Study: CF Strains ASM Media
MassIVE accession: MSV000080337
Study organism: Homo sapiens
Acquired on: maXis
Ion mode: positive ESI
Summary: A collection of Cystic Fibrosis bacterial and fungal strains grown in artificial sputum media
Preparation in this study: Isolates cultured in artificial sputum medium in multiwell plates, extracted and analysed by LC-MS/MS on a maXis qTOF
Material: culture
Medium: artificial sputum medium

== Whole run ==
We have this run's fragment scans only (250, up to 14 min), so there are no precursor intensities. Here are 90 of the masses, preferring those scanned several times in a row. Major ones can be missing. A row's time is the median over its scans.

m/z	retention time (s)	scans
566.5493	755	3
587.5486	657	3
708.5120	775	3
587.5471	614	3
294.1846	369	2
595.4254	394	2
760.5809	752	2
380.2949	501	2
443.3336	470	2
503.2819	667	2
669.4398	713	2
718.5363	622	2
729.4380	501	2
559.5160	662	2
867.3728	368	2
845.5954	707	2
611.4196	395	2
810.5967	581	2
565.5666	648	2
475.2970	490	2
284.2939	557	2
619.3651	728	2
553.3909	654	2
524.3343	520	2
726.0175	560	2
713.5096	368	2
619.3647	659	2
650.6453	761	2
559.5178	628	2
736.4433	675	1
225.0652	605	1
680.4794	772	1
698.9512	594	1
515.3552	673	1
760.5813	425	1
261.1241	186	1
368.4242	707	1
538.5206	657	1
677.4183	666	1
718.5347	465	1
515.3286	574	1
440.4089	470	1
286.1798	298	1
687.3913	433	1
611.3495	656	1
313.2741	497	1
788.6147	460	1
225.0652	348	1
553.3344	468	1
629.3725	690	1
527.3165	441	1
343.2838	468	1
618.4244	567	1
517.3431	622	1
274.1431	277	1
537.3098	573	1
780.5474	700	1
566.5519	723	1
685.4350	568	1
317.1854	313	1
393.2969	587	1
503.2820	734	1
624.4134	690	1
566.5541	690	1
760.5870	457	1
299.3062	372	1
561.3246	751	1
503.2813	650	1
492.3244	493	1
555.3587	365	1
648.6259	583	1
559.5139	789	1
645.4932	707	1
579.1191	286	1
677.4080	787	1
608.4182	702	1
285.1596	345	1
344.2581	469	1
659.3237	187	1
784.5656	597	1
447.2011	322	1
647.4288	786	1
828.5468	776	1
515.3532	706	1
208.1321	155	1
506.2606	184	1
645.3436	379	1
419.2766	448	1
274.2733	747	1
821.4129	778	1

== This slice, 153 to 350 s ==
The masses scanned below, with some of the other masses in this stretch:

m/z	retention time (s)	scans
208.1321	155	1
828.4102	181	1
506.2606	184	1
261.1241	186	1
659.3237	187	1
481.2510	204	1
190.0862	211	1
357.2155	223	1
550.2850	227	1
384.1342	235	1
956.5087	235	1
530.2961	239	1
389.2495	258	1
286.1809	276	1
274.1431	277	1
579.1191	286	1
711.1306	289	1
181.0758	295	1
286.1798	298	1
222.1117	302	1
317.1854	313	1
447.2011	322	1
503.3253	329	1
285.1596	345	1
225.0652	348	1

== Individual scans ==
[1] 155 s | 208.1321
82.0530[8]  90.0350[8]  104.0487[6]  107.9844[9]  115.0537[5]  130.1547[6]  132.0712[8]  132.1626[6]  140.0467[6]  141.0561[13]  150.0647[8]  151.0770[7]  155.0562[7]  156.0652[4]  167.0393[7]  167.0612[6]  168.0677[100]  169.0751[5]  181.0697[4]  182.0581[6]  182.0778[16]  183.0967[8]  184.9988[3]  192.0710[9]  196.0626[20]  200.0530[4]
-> Tentative composition C12H18NO2+. A better scan would help confirm this. Some main peaks are unassigned, so the spectrum may be mixed.

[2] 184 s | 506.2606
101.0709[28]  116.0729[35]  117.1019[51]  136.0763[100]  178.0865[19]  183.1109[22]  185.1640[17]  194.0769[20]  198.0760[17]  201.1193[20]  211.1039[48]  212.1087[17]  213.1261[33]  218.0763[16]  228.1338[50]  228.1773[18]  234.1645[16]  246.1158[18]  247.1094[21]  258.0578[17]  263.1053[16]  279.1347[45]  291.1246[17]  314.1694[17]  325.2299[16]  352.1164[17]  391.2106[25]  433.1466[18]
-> Tentative composition C24H36N5O7+. Confidence 0.57.
Peak formulas, by exact mass:
  352.1164 C15H18N3O7+
  325.2299 C21H29N2O+
  291.1246 C16H19O5+
  279.1347 C14H19N2O4+
  247.1094 C13H15N2O3+
  228.1338 C10H18N3O3+
  218.0763 C7H12N3O5+
  211.1039 C5H15N4O5+
  194.0769 C5H12N3O5+
  185.1640 C10H21N2O+
  178.0865 C10H12NO2+
  136.0763 C8H10NO+
  117.1019 C5H13N2O+
  101.0709 C4H9N2O+

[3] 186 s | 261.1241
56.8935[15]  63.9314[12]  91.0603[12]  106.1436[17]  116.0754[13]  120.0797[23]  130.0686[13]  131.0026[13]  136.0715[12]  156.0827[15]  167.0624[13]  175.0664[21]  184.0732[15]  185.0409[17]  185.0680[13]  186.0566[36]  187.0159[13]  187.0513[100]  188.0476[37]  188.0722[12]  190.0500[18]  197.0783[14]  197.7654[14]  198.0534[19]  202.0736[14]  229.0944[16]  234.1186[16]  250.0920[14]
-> Tentative composition C14H17N2O3+. Some main peaks are unassigned, so the spectrum may be mixed.

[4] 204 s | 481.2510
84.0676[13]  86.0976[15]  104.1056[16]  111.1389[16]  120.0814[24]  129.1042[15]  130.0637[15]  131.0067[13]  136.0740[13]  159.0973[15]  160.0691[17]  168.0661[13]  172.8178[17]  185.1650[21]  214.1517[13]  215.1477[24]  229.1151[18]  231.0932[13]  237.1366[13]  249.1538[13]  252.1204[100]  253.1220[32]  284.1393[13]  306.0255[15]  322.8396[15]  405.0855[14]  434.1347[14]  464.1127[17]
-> Small ions: 120.0814 C8H10N+, 86.0976 C5H12N+. Possible markers: 120.0814 (phenylalanine immonium).

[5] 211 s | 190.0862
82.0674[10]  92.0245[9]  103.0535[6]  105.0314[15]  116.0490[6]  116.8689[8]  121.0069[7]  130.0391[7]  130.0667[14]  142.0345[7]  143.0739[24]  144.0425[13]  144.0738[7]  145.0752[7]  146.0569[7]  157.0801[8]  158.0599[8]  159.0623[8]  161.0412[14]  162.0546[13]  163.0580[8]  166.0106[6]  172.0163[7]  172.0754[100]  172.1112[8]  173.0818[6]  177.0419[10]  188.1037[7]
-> Likely formula C11H11NO2 ([M+H]+, ion C11H12NO2+). Confidence 0.87.
Peak formulas, by exact mass:
  172.0754 C11H10NO+ loss of H2O
  162.0546 C9H8NO2+ loss of C2H4
  158.0599 C10H8NO+ loss of CH4O
  116.0490 C8H6N+ loss of C3H6O2
  103.0535 C8H7+ loss of C3H5NO2

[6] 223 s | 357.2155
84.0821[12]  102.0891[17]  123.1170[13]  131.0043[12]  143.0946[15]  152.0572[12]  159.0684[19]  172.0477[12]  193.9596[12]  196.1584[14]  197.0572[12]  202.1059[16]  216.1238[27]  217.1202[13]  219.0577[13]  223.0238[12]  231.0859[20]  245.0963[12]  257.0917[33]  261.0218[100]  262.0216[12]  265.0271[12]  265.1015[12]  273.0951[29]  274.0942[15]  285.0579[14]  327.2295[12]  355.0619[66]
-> Small ions: 123.1170 C9H15+, 84.0821 C5H10N+.

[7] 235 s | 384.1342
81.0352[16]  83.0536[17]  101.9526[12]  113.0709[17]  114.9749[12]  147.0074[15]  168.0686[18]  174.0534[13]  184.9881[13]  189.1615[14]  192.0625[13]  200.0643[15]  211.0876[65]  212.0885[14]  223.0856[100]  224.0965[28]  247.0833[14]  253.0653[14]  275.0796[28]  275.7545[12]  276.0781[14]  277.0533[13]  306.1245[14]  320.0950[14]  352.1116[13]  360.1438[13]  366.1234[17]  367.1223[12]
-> Mass differences fit H2O to 366.1234. Small ions: 113.0709 C5H9N2O+.

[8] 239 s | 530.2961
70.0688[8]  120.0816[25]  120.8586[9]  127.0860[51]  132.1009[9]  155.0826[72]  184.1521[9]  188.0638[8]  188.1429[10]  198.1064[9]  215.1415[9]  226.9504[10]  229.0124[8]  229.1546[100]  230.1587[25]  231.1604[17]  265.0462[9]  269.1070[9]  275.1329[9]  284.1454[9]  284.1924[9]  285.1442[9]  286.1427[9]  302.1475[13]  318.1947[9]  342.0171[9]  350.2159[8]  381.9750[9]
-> Tentative composition C27H40N5O6+. A better scan would help confirm this. Confidence 0.81.
Peak formulas, by exact mass:
  286.1427 C17H20NO3+
  285.1442 C13H21N2O5+
  284.1924 C9H26N5O5+
  284.1454 C21H18N+
  275.1329 C10H19N4O5+
  269.1070 C19H13N2+
  265.0462 C11H9N2O6+
  229.1546 C11H21N2O3+
  188.1429 C13H18N+
  155.0826 C7H11N2O2+
  127.0860 C6H11N2O+
  120.0816 C8H10N+
Chance of each structure for C27H39N5O6 [M+H]+:
  CCC(C)C(NC(=O)C1CCCN1C(=O)C(Cc1ccccc1)NC(=O)C1CCCN1C(=O)CN)C(=O)O, p=13%
  CC(C)CC(NC(=O)C1CCCN1C(=O)C(Cc1ccccc1)NC(=O)C1CCCN1C(=O)CN)C(=O)O, p=8%
  CC=C(NC(=O)C(C)N)C(=O)NC(Cc1ccccc1)C(=O)N1CCCC1C(=O)NC(CC(C)C)C(=O)O (in silico), p=3%
  not listed, p=76%

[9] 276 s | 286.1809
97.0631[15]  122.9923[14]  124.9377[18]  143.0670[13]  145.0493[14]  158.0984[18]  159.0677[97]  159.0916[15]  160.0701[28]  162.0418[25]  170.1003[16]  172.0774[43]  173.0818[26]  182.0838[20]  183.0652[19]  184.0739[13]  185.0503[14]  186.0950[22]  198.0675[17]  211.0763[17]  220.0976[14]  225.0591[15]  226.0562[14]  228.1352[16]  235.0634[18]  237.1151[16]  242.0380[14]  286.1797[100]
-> Likely formula C18H23NO2 ([M+H]+, ion C18H24NO2+). Some main peaks are unassigned, so the spectrum may be mixed.

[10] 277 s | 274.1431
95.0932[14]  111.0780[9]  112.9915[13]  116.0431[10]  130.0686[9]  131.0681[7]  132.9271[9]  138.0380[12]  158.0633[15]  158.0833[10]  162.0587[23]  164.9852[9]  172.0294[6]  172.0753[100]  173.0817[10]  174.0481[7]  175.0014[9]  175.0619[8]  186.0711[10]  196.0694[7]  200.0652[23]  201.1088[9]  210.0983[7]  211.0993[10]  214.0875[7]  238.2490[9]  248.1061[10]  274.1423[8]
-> Tentative composition C16H20NO3+.

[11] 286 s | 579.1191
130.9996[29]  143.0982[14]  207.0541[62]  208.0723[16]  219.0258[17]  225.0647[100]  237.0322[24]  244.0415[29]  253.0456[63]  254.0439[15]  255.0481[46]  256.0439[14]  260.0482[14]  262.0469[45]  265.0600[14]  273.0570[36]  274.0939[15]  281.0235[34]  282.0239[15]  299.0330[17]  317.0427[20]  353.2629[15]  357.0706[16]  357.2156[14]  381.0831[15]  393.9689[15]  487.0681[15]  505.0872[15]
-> Tentative composition C27H23N4O9S+. Confidence 0.75.
Peak formulas, by exact mass:
  262.0469 C11H8N3O5+
  253.0456 C10H9N2O6+
  208.0723 C9H10N3O3+

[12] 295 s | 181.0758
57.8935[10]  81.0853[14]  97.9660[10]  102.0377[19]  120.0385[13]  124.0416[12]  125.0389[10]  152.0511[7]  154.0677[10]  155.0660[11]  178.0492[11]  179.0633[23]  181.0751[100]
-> Likely formula C12H8N2 ([M+H]+, ion C12H9N2+).

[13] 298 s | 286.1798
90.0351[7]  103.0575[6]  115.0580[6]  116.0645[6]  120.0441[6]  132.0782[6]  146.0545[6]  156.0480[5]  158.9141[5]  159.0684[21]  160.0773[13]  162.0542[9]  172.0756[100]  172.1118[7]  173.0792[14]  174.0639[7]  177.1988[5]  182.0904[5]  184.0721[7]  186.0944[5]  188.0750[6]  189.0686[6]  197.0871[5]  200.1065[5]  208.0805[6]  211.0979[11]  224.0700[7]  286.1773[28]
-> Tentatively CCCCCC=CCc1c(C)c(O)c2ccccc2[n+]1[O-] or a related isomer (C18H23NO2, [M+H]+). Confidence 0.57. Class: Quinolines and derivatives.
Peak formulas, by exact mass:
  286.1773 C18H24NO2+ precursor
  200.1065 C13H14NO+ loss of C5H10O
  172.1118 C12H14N+
  172.0756 C11H10NO+
  162.0542 C9H8NO2+
  120.0441 C7H6NO+
  90.0351 C6H4N+
Chance of each structure for C18H23NO2 [M+H]+:
  CCCCCC=CCc1c(C)c(O)c2ccccc2[n+]1[O-], p=21%
  not listed, p=79%

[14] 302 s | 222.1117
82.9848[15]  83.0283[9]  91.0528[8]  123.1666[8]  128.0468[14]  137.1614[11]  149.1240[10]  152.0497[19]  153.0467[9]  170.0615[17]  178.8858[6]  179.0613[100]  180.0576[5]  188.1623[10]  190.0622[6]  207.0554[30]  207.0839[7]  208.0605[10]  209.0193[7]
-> Tentative composition C12H16NO3+. A better scan would help confirm this. Some main peaks are unassigned, so the spectrum may be mixed.

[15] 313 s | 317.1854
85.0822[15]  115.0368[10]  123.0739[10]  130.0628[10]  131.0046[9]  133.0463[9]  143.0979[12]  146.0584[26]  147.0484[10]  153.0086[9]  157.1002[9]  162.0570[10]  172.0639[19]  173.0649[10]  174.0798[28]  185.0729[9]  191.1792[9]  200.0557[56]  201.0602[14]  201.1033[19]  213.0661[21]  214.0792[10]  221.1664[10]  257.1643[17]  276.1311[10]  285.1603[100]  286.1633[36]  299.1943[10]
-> Tentatively Amquinate, CCCc1cc2c(O)c(C(=O)OC)cnc2cc1N(CC)CC (C18H24N2O3, [M+H]+). Some main peaks are unassigned, so the spectrum may be mixed.

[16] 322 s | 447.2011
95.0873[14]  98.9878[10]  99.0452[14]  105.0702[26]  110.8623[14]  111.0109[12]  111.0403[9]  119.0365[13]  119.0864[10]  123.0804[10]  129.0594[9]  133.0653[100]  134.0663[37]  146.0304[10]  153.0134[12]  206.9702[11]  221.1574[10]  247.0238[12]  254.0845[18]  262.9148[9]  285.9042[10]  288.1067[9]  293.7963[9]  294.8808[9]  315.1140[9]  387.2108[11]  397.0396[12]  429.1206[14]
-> Tentative composition C24H31O8+. Some main peaks are unassigned, so the spectrum may be mixed.

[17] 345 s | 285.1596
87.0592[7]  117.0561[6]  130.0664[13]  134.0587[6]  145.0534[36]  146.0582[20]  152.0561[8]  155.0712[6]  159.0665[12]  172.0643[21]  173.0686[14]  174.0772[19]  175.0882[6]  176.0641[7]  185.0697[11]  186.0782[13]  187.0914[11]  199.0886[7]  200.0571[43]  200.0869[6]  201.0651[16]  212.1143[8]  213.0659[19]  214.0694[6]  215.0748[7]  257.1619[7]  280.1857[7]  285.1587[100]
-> Likely formula C17H20N2O2 ([M+H]+, ion C17H21N2O2+).

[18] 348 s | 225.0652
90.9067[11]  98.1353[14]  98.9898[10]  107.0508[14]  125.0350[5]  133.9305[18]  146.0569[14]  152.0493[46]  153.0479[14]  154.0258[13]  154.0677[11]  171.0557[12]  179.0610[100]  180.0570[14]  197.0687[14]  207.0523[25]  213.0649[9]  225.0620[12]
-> Likely phenazine-1-carboxylic acid, O=C(O)c1cccc2nc3ccccc3nc12 (C13H8N2O2, [M+H]+).

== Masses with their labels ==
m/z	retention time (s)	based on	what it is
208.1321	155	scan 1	tentatively C12H18NO2+ (the spectrum may be mixed)
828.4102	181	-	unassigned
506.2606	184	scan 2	tentatively C24H36N5O7+
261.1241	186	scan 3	tentatively C14H17N2O3+ (the spectrum may be mixed)
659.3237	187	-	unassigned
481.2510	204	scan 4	unassigned
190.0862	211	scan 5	probably C11H11NO2 [M+H]+
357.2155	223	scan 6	unassigned
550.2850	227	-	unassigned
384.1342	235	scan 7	unassigned
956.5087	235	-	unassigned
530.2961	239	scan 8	tentatively C27H40N5O6+
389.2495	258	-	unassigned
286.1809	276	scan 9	probably C18H23NO2 [M+H]+ (the spectrum may be mixed)
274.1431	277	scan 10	tentatively C16H20NO3+
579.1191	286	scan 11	tentatively C27H23N4O9S+
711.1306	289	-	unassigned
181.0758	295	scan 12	probably C12H8N2 [M+H]+
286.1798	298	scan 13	tentatively CCCCCC=CCc1c(C)c(O)c2ccccc2[n+]1[O-] or an isomer, C18H23NO2 [M+H]+
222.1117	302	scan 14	tentatively C12H16NO3+ (the spectrum may be mixed)
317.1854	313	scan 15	tentatively Amquinate, C18H24N2O3 [M+H]+ (the spectrum may be mixed)
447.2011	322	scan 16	tentatively C24H31O8+ (the spectrum may be mixed)
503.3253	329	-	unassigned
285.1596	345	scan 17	probably C17H20N2O2 [M+H]+
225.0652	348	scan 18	likely phenazine-1-carboxylic acid, C13H8N2O2 [M+H]+